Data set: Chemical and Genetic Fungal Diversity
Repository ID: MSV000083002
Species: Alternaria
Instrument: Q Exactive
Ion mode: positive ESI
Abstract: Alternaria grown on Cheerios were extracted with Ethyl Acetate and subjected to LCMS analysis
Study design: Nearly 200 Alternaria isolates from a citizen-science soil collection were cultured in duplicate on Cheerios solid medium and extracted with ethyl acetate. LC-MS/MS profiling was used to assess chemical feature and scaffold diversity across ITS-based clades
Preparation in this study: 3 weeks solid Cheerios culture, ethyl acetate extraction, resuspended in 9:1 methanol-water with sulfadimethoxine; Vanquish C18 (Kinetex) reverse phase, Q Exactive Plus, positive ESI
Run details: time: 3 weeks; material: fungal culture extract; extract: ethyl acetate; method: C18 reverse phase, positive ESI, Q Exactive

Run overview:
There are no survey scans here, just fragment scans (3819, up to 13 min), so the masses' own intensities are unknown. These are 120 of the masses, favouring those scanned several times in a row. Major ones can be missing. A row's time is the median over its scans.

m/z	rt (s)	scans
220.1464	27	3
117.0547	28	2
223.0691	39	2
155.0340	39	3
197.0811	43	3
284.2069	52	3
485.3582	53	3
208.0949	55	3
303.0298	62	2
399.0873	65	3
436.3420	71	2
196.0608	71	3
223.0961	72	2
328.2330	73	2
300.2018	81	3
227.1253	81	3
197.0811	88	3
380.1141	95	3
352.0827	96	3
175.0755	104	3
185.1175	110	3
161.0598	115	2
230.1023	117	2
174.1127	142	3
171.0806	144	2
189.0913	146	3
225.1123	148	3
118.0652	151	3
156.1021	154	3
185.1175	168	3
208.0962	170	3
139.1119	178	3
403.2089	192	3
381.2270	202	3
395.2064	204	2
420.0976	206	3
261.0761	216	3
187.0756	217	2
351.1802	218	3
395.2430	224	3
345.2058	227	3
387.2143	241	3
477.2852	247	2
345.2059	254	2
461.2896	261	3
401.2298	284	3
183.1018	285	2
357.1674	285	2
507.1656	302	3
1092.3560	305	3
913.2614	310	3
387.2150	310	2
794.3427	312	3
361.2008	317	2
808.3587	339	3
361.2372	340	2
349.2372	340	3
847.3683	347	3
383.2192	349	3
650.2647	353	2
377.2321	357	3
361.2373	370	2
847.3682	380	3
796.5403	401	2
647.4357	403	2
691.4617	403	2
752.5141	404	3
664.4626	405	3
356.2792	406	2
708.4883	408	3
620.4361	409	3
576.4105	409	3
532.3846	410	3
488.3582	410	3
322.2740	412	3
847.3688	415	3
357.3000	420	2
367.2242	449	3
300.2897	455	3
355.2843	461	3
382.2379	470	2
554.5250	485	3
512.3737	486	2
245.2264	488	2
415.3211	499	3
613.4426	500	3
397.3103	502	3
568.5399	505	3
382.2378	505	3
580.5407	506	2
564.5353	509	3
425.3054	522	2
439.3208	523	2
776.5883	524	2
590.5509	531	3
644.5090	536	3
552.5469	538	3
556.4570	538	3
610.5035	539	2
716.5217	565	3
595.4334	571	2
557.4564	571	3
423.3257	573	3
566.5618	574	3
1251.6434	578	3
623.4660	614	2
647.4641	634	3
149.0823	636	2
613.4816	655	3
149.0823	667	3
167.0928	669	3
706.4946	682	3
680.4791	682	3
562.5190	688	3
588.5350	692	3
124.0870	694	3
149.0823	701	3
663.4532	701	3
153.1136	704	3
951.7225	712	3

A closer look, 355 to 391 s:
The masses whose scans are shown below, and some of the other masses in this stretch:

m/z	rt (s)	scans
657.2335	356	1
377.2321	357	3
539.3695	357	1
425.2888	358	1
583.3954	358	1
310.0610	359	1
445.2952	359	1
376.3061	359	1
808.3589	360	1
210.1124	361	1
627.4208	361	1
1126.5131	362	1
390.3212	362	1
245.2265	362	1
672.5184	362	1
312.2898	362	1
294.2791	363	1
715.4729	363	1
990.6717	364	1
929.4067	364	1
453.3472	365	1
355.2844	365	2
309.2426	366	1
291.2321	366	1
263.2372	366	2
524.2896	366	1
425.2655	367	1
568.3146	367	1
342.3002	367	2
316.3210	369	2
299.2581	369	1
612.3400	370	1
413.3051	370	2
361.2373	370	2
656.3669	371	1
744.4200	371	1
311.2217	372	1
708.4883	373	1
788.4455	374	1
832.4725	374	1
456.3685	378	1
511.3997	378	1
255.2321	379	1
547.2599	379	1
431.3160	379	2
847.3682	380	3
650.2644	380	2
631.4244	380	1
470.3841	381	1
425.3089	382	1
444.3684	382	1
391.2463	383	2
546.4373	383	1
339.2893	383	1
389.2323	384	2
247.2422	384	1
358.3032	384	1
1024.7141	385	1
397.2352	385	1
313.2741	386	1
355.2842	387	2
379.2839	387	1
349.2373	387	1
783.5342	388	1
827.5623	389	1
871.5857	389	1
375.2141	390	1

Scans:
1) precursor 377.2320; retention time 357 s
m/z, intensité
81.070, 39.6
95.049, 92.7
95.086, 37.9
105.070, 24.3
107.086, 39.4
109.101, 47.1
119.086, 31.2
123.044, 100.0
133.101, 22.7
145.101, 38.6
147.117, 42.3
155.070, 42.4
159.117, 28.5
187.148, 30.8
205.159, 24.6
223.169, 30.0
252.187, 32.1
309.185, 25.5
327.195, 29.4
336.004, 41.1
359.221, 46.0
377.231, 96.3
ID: The ion is C22H33O5+. Likely class: Prenol lipids.
Assigned peaks: 377.231: C22H33O5+ (precursor); 359.221: C22H31O4+ (H2O lost); 327.195: C21H27O3+; 309.185: C21H25O2+; 252.187: C19H24+•; 223.169: C14H23O2+; 205.159: C14H21O+; 187.148: C14H19+; 159.117: C12H15+; 155.070: C8H11O3+; 147.117: C11H15+; 145.101: C11H13+; 133.101: C10H13+; 123.044: C7H7O2+; 119.086: C9H11+; 109.101: C8H13+; 107.086: C8H11+; 105.070: C8H9+; 95.086: C7H11+; 95.049: C6H7O+; 81.070: C6H9+

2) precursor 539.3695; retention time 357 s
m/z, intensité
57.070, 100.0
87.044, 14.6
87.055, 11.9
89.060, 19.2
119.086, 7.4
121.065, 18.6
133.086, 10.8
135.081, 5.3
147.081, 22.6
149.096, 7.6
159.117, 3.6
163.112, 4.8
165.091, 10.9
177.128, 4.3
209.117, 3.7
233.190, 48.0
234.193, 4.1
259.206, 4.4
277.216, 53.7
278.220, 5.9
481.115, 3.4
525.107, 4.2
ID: Tentative formulas, best first: C29H51N2O7+, score 0.77. Assuming C29H51N2O7+: fragment formulas: 277.216 C18H29O2+, 259.206 C18H27O+, 233.190 C16H25O+, 177.128 C12H17O+, 165.091 C10H13O2+, 163.112 C11H15O+, 149.096 C10H13O+, 147.081 C10H11O+, 135.081 C9H11O+, 121.065 C8H9O+, 119.086 C9H11+, 87.055 C3H7N2O+, 87.044 C4H7O2+, 57.070 C4H9+.

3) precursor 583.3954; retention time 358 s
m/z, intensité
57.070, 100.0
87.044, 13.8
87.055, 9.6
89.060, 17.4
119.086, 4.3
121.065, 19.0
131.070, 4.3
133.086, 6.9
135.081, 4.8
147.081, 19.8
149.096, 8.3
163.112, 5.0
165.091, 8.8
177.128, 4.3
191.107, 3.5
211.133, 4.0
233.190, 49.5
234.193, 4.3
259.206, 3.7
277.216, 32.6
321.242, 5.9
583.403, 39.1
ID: Tentative formulas, best first: C31H55N2O8+, score 0.67. Assuming C31H55N2O8+: assigned product ions: 321.242 C20H33O3+, 277.216 C18H29O2+, 233.190 C16H25O+, 177.128 C12H17O+, 165.091 C10H13O2+, 163.112 C11H15O+, 149.096 C10H13O+, 147.081 C10H11O+, 135.081 C9H11O+, 131.070 C6H11O3+, 121.065 C8H9O+, 119.086 C9H11+, 87.055 C3H7N2O+, 87.044 C4H7O2+, 57.070 C4H9+.

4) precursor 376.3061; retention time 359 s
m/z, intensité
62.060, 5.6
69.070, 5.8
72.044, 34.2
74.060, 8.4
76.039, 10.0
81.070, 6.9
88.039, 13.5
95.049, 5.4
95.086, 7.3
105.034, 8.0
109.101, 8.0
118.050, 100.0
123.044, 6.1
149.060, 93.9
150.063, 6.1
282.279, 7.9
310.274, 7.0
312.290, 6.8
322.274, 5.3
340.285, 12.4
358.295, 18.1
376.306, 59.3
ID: The ion is C20H42NO5+.
Assigned peaks: 376.306: C20H42NO5+ (precursor); 358.295: C20H40NO4+ (H2O lost); 340.285: C20H38NO3+ (2 H2O lost); 322.274: C20H36NO2+ (3 H2O lost); 312.290: C19H38NO2+ (CH2O2 + H2O lost); 310.274: C19H36NO2+; 282.279: C18H36NO+ (C2H6O4 lost); 149.060: C9H9O2+; 123.044: C7H7O2+; 118.050: C4H8NO3+; 109.101: C8H13+; 105.034: C7H5O+; 95.086: C7H11+; 95.049: C6H7O+; 88.039: C3H6NO2+; 81.070: C6H9+; 76.039: C2H6NO2+; 74.060: C3H8NO+; 72.044: C3H6NO+; 69.070: C5H9+; 62.060: C2H8NO+

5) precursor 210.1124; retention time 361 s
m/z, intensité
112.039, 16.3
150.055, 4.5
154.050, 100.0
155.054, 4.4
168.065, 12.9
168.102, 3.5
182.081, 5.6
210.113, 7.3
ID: Likely formula C11H15NO3 ([M+H]+, ion C11H16NO3+).
Assigned peaks: 210.113: C11H16NO3+ (precursor); 182.081: C9H12NO3+ (C2H4 lost); 168.065: C8H10NO3+ (C3H6 lost); 154.050: C7H8NO3+ (C4H8 lost); 150.055: C8H8NO2+ (C3H8O lost); 112.039: C5H6NO2+ (C6H10O lost)

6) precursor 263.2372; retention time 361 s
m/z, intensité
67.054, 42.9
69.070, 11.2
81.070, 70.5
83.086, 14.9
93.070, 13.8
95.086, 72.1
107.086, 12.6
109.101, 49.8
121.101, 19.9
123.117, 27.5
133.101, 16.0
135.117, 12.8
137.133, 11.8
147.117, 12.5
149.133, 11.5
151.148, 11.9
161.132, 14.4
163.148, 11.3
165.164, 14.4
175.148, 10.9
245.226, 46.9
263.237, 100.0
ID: The ion is C18H31O+. Likely class: Fatty Acyls.
Assigned peaks: 263.237: C18H31O+ (precursor); 245.226: C18H29+ (H2O lost); 175.148: C13H19+ (C5H12O lost); 165.164: C12H21+ (C6H10O lost); 163.148: C12H19+; 161.132: C12H17+; 151.148: C11H19+; 149.133: C11H17+; 147.117: C11H15+; 137.133: C10H17+; 135.117: C10H15+; 133.101: C10H13+; 123.117: C9H15+; 109.101: C8H13+; 107.086: C8H11+; 95.086: C7H11+; 93.070: C7H9+; 83.086: C6H11+; 81.070: C6H9+; 69.070: C5H9+; 67.054: C5H7+

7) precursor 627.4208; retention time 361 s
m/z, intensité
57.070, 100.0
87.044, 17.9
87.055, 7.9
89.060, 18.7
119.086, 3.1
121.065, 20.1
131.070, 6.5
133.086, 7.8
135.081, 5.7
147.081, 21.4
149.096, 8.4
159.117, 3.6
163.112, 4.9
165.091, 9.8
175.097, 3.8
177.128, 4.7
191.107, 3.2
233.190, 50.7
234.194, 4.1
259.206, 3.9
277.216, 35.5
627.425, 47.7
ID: Small ions: 149.096 C10H13O+, 135.081 C9H11O+, 133.086 C6H13O3+, 131.070 C6H11O3+, 121.065 C8H9O+, 89.060 C4H9O2+, 87.055 C3H7N2O+, 87.044 C4H7O2+, 57.070 C4H9+. Often a marker: 89.060 (polyethylene glycol unit); isomers are possible. Tentative formulas, best first: C33H59N2O9+, score 0.42.

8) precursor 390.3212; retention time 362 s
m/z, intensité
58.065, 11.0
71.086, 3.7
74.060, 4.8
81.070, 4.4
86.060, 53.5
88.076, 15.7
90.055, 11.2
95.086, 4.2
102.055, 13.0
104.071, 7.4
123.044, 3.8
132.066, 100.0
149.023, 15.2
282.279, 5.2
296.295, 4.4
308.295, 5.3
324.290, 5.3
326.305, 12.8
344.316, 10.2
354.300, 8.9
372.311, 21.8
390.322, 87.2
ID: Likely formula C21H43NO5 ([M+H]+, ion C21H44NO5+).
Assigned peaks: 390.322: C21H44NO5+ (precursor); 372.311: C21H42NO4+ (H2O lost); 354.300: C21H40NO3+ (2 H2O lost); 344.316: C20H42NO3+ (CH2O2 lost); 326.305: C20H40NO2+ (CH2O2 + H2O lost); 324.290: C20H38NO2+; 308.295: C20H38NO+; 296.295: C19H38NO+ (C2H6O4 lost); 282.279: C18H36NO+; 132.066: C5H10NO3+; 104.071: C4H10NO2+; 102.055: C4H8NO2+; 95.086: C7H11+; 90.055: C3H8NO2+; 88.076: C4H10NO+; 86.060: C4H8NO+; 81.070: C6H9+; 74.060: C3H8NO+; 58.065: C3H8N+
Candidates for C21H43NO5 [M+H]+, with the chance of each: CCCCCCCCCCCCCCC(O)C(O)C(CO)NC(C)C(=O)O (in silico), p=0.18; other, p=0.82

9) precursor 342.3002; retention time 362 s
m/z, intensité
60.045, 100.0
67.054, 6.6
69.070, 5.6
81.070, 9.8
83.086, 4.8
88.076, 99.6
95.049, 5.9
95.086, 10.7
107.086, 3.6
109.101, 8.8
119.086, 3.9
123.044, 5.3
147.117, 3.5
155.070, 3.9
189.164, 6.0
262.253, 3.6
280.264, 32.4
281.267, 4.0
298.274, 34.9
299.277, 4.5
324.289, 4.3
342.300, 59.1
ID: Tentative composition C20H40NO3+.
Assigned peaks: 342.300: C20H40NO3+ (precursor); 324.289: C20H38NO2+ (H2O lost); 298.274: C18H36NO2+ (C2H4O lost); 280.264: C18H34NO+ (C2H6O2 lost); 123.044: C7H7O2+; 109.101: C8H13+; 95.086: C7H11+; 95.049: C6H7O+; 88.076: C4H10NO+; 83.086: C6H11+; 81.070: C6H9+; 69.070: C5H9+; 67.054: C5H7+; 60.045: C2H6NO+

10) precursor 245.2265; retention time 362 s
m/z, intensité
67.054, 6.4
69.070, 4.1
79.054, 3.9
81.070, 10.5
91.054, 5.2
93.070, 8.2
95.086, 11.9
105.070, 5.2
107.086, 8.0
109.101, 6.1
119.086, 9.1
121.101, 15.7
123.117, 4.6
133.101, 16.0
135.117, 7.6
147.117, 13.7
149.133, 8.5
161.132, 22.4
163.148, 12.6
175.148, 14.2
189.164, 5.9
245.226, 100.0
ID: The ion is C18H29+.
Assigned peaks: 245.226: C18H29+ (precursor); 189.164: C14H21+ (C4H8 lost); 175.148: C13H19+ (C5H10 lost); 163.148: C12H19+ (C6H10 lost); 161.132: C12H17+ (C6H12 lost); 149.133: C11H17+ (C7H12 lost); 147.117: C11H15+ (C7H14 lost); 135.117: C10H15+; 133.101: C10H13+; 123.117: C9H15+; 119.086: C9H11+; 109.101: C8H13+; 107.086: C8H11+; 105.070: C8H9+; 95.086: C7H11+; 93.070: C7H9+; 91.054: C7H7+; 81.070: C6H9+; 79.054: C6H7+; 69.070: C5H9+; 67.054: C5H7+

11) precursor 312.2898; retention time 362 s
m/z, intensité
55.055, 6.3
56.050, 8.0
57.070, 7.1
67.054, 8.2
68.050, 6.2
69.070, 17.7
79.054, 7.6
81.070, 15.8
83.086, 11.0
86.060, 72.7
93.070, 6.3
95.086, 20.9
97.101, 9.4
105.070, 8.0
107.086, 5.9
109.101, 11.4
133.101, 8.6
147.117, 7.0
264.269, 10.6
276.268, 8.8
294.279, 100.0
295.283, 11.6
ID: The ion is C19H38NO2+.
Assigned peaks: 294.279: C19H36NO+ (H2O lost); 276.268: C19H34N+ (2 H2O lost); 264.269: C18H34N+ (CH4O2 lost); 147.117: C11H15+; 133.101: C10H13+; 109.101: C8H13+; 107.086: C8H11+; 105.070: C8H9+; 97.101: C7H13+; 95.086: C7H11+; 93.070: C7H9+; 86.060: C4H8NO+; 83.086: C6H11+; 81.070: C6H9+; 79.054: C6H7+; 69.070: C5H9+; 68.050: C4H6N+; 67.054: C5H7+; 57.070: C4H9+; 56.050: C3H6N+; 55.055: C4H7+

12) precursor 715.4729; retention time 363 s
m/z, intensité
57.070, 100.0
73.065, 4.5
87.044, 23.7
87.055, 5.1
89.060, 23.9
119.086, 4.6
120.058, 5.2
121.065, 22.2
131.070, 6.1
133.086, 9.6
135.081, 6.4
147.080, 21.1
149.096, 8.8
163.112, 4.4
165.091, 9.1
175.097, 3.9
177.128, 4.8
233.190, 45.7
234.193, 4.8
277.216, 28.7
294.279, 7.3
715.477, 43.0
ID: Small ions: 165.091 C10H13O2+, 149.096 C10H13O+, 135.081 C9H11O+, 133.086 C6H13O3+, 131.070 C6H11O3+, 121.065 C8H9O+, 89.060 C4H9O2+, 87.055 C3H7N2O+, 87.044 C4H7O2+, 57.070 C4H9+. Often a marker: 89.060 (polyethylene glycol unit); isomers are possible. Tentative formulas, best first: C37H67N2O11+, score 0.11.

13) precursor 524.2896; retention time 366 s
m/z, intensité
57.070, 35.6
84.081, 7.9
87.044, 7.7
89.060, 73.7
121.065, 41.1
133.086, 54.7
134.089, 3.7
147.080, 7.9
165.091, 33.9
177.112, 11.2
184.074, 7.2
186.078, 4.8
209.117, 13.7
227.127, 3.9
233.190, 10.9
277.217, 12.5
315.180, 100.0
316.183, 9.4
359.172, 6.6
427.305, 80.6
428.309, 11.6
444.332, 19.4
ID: Likely formula C24H42O9S ([M+NH4]+, ion C24H46NO9S+). Likely class: Benzene and substituted derivatives.
Assigned peaks: 444.332: C24H46NO6+ (SO3 lost); 427.305: C24H43O6+ (H3NO3S lost); 315.180: C16H27O6+; 277.217: C18H29O2+; 233.190: C16H25O+; 209.117: C12H17O3+; 177.112: C8H17O4+; 165.091: C10H13O2+; 147.080: C10H11O+; 133.086: C6H13O3+; 121.065: C8H9O+; 89.060: C4H9O2+; 87.044: C4H7O2+; 57.070: C4H9+
Candidates for C24H42O9S [M+NH4]+, with the chance of each: CC(C)(C)CC(C)(C)c1ccc(OCCOCCOCCOCCOCCOS(=O)(=O)O)cc1 (in silico), p=0.21; other, p=0.79

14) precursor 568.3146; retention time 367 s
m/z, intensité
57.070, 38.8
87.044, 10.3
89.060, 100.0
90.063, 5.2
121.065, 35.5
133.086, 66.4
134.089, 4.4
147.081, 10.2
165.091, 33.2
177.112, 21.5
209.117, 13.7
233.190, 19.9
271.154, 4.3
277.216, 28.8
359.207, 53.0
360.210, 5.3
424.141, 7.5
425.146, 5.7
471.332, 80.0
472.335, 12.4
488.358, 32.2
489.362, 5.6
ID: The ion is C26H50NO10S+. Likely class: Benzene and substituted derivatives.
Assigned peaks: 488.358: C26H50NO7+ (SO3 lost); 471.332: C26H47O7+ (H3NO3S lost); 359.207: C18H31O7+; 277.216: C18H29O2+; 271.154: C14H23O5+; 233.190: C16H25O+; 209.117: C12H17O3+; 177.112: C8H17O4+; 165.091: C10H13O2+; 147.081: C10H11O+; 133.086: C6H13O3+; 121.065: C8H9O+; 89.060: C4H9O2+; 87.044: C4H7O2+; 57.070: C4H9+

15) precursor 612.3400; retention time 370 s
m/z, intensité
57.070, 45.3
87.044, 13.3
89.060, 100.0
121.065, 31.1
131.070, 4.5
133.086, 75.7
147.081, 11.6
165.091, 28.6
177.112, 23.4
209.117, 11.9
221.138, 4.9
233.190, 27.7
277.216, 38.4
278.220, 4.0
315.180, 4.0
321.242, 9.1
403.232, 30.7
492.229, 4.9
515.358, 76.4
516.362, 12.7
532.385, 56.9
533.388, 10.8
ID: The ion is C28H54NO11S+. Likely class: Benzene and substituted derivatives.
Assigned peaks: 532.385: C28H54NO8+ (SO3 lost); 515.358: C28H51O8+ (H3NO3S lost); 403.232: C20H35O8+; 321.242: C20H33O3+; 315.180: C16H27O6+; 277.216: C18H29O2+; 233.190: C16H25O+; 221.138: C10H21O5+; 209.117: C12H17O3+; 177.112: C8H17O4+; 165.091: C10H13O2+; 147.081: C10H11O+; 133.086: C6H13O3+; 131.070: C6H11O3+; 121.065: C8H9O+; 89.060: C4H9O2+; 87.044: C4H7O2+; 57.070: C4H9+

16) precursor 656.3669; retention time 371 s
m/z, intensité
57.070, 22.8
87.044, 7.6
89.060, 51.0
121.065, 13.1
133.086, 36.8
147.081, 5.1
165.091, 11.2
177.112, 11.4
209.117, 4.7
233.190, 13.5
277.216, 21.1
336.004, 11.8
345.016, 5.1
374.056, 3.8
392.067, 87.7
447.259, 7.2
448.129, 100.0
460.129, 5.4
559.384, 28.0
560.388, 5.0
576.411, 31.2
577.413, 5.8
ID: Neutral losses: SO3 to 576.411. Small ions: 165.091 C10H13O2+, 133.086 C6H13O3+, 121.065 C8H9O+, 89.060 C4H9O2+, 87.044 C4H7O2+, 57.070 C4H9+. Often a marker: 133.086 (polyethylene glycol unit), 89.060 (polyethylene glycol unit); isomers are possible.

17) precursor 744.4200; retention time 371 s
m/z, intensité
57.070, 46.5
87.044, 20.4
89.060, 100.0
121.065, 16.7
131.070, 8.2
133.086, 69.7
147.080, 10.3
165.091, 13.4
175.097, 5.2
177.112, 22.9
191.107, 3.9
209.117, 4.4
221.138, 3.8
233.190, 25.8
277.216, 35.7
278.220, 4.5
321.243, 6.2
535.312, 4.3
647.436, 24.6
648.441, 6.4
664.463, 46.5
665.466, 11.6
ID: Tentative composition C34H66NO14S+.
Assigned peaks: 664.463: C34H66NO11+ (SO3 lost); 647.436: C34H63O11+ (H3NO3S lost); 535.312: C26H47O11+; 321.243: C20H33O3+; 277.216: C18H29O2+; 233.190: C16H25O+; 209.117: C12H17O3+; 177.112: C8H17O4+; 175.097: C8H15O4+; 165.091: C10H13O2+; 147.080: C10H11O+; 133.086: C6H13O3+; 131.070: C6H11O3+; 121.065: C8H9O+; 89.060: C4H9O2+; 87.044: C4H7O2+; 57.070: C4H9+

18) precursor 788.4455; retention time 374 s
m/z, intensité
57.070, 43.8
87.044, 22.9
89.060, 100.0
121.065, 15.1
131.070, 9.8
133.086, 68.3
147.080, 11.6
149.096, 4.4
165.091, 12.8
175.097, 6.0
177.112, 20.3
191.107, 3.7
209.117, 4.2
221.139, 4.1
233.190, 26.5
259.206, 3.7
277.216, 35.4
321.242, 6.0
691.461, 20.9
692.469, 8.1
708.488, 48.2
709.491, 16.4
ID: Neutral losses: SO3 to 708.488. Small ions: 133.086 C6H13O3+, 131.070 C6H11O3+, 121.065 C8H9O+, 89.060 C4H9O2+, 87.044 C4H7O2+, 57.070 C4H9+. Often a marker: 133.086 (polyethylene glycol unit), 89.060 (polyethylene glycol unit); isomers are possible.

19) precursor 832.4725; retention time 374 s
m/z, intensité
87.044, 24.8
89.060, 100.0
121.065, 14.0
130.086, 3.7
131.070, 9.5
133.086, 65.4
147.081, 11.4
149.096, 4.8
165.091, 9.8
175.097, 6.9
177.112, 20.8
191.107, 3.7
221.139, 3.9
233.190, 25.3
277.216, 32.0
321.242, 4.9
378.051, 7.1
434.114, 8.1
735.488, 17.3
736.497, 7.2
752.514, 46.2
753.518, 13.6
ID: Neutral losses: SO3 to 752.514. Small ions: 165.091 C10H13O2+, 133.086 C6H13O3+, 131.070 C6H11O3+, 121.065 C8H9O+, 89.060 C4H9O2+, 87.044 C4H7O2+. Often a marker: 133.086 (polyethylene glycol unit), 89.060 (polyethylene glycol unit); isomers are possible.

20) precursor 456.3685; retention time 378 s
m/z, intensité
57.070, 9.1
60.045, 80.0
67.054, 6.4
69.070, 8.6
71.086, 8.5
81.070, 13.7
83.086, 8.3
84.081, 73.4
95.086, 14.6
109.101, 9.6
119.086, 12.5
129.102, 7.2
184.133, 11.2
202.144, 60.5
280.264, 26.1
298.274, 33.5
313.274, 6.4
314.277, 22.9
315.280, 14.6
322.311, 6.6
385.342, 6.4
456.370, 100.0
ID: Tentative composition C26H50NO5+.
Assigned peaks: 456.370: C26H50NO5+ (precursor); 322.311: C21H40NO+; 313.274: C19H37O3+; 298.274: C18H36NO2+; 280.264: C18H34NO+; 202.144: C10H20NO3+; 184.133: C10H18NO2+; 119.086: C9H11+; 109.101: C8H13+; 95.086: C7H11+; 84.081: C5H10N+; 83.086: C6H11+; 81.070: C6H9+; 71.086: C5H11+; 69.070: C5H9+; 67.054: C5H7+; 60.045: C2H6NO+; 57.070: C4H9+

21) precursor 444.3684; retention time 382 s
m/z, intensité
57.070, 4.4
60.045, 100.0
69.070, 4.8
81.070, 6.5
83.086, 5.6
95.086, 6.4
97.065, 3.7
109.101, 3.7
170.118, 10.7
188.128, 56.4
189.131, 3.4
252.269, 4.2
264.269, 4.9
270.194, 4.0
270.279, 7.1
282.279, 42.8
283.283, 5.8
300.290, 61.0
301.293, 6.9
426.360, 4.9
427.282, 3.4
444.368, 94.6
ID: The ion is C25H50NO5+.
Assigned peaks: 444.368: C25H50NO5+ (precursor); 300.290: C18H38NO2+; 282.279: C18H36NO+; 270.279: C17H36NO+; 264.269: C18H34N+; 252.269: C17H34N+; 188.128: C9H18NO3+; 170.118: C9H16NO2+; 95.086: C7H11+; 83.086: C6H11+; 81.070: C6H9+; 69.070: C5H9+; 60.045: C2H6NO+; 57.070: C4H9+

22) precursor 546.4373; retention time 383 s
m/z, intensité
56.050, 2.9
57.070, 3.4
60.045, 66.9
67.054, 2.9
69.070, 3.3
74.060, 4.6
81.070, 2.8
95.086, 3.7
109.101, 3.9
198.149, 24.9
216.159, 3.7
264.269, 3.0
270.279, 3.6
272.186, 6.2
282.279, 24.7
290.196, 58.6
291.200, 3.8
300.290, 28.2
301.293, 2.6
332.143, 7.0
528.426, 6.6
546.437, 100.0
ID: Likely formula C30H59NO7 ([M+H]+, ion C30H60NO7+).
Assigned peaks: 546.437: C30H60NO7+ (precursor); 528.426: C30H58NO6+ (H2O lost); 300.290: C18H38NO2+; 290.196: C14H28NO5+; 282.279: C18H36NO+; 272.186: C14H26NO4+; 270.279: C17H36NO+; 264.269: C18H34N+; 216.159: C11H22NO3+; 198.149: C11H20NO2+; 109.101: C8H13+; 95.086: C7H11+; 81.070: C6H9+; 74.060: C3H8NO+; 69.070: C5H9+; 67.054: C5H7+; 60.045: C2H6NO+; 57.070: C4H9+; 56.050: C3H6N+

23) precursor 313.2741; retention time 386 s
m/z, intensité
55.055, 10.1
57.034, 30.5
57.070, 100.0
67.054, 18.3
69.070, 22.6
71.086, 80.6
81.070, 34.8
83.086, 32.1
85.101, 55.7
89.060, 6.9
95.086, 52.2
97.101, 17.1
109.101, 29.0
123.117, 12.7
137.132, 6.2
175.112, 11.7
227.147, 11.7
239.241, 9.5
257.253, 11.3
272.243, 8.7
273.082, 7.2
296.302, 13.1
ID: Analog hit: MG 14:0 | [M+H-H2O]+ | delta +28.0313 | +C2H4. (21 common, 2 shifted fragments) That gives C19H37O3+. Likely change: C2H4 more (chain two carbons longer, or two methyls). The scaffold is a hypothesis.
Assigned peaks: 137.132: C10H17+; 123.117: C9H15+; 109.101: C8H13+; 97.101: C7H13+; 95.086: C7H11+; 85.101: C6H13+; 83.086: C6H11+; 81.070: C6H9+; 71.086: C5H11+; 69.070: C5H9+; 67.054: C5H7+; 57.070: C4H9+; 57.034: C3H5O+; 55.055: C4H7+

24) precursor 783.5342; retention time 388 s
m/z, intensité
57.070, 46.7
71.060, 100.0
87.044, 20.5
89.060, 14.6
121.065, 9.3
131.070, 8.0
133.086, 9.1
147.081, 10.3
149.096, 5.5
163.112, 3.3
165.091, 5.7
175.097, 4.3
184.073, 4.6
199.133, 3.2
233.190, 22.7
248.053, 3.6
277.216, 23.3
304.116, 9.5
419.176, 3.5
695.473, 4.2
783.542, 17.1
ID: Small ions: 165.091 C10H13O2+, 149.096 C10H13O+, 133.086 C6H13O3+, 131.070 C6H11O3+, 121.065 C8H9O+, 89.060 C4H9O2+, 87.044 C4H7O2+, 71.060 C3H7N2+, 57.070 C4H9+.

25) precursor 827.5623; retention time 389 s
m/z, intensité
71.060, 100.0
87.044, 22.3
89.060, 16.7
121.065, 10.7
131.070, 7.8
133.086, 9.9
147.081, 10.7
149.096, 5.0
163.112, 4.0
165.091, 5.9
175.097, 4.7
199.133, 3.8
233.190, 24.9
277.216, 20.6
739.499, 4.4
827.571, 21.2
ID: Small ions: 165.091 C10H13O2+, 149.096 C10H13O+, 133.086 C6H13O3+, 131.070 C6H11O3+, 121.065 C8H9O+, 89.060 C4H9O2+, 87.044 C4H7O2+, 71.060 C3H7N2+. Often a marker: 89.060 (polyethylene glycol unit); isomers are possible.

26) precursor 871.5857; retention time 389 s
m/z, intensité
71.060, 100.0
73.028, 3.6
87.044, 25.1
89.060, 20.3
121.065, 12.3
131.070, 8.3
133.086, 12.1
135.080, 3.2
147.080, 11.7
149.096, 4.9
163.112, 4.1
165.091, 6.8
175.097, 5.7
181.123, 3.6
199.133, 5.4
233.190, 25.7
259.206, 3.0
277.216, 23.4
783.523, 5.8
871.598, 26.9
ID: Small ions: 133.086 C6H13O3+, 131.070 C6H11O3+, 121.065 C8H9O+, 89.060 C4H9O2+, 87.044 C4H7O2+, 71.060 C3H7N2+. Often a marker: 89.060 (polyethylene glycol unit); isomers are possible.

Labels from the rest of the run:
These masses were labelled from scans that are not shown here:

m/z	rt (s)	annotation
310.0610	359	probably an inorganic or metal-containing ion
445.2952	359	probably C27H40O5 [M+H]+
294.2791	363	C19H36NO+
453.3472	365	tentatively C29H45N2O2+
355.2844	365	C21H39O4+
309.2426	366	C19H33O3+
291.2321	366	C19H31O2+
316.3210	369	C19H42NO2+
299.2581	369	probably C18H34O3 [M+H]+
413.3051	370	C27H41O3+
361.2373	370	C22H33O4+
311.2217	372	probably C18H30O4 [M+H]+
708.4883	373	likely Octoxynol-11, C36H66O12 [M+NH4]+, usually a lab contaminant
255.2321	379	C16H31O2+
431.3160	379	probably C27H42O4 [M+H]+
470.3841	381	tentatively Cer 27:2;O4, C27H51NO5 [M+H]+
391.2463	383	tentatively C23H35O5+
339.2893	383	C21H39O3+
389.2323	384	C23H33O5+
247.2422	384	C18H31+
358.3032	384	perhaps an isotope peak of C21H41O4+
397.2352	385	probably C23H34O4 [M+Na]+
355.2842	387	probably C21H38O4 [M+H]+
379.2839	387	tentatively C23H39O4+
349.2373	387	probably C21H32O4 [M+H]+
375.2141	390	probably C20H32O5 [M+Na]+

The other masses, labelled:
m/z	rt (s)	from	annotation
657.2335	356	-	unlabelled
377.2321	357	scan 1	C22H33O5+
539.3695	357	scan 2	unlabelled
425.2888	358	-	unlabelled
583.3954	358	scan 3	unlabelled
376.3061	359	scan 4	C20H42NO5+
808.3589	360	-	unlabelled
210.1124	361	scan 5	probably C11H15NO3 [M+H]+
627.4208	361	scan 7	unlabelled
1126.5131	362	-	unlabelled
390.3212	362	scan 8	probably C21H43NO5 [M+H]+
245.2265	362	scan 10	C18H29+
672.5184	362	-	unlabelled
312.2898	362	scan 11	C19H38NO2+
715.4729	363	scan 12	unlabelled
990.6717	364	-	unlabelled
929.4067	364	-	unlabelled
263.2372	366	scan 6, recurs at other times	C18H31O+ (perhaps background, or a peak's tail)
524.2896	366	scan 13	probably C24H42O9S [M+NH4]+
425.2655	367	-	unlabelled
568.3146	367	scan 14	C26H50NO10S+
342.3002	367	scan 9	tentatively C20H40NO3+
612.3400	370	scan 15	C28H54NO11S+
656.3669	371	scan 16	unlabelled
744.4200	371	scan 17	tentatively C34H66NO14S+
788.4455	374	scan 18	unlabelled
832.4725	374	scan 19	unlabelled
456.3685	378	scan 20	tentatively C26H50NO5+
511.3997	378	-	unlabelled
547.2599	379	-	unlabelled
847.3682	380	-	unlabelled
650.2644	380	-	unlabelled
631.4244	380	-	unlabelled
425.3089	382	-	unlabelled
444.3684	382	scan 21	C25H50NO5+
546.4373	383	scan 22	probably C30H59NO7 [M+H]+
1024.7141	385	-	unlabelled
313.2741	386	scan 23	C19H37O3+
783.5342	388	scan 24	unlabelled
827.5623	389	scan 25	unlabelled
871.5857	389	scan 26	unlabelled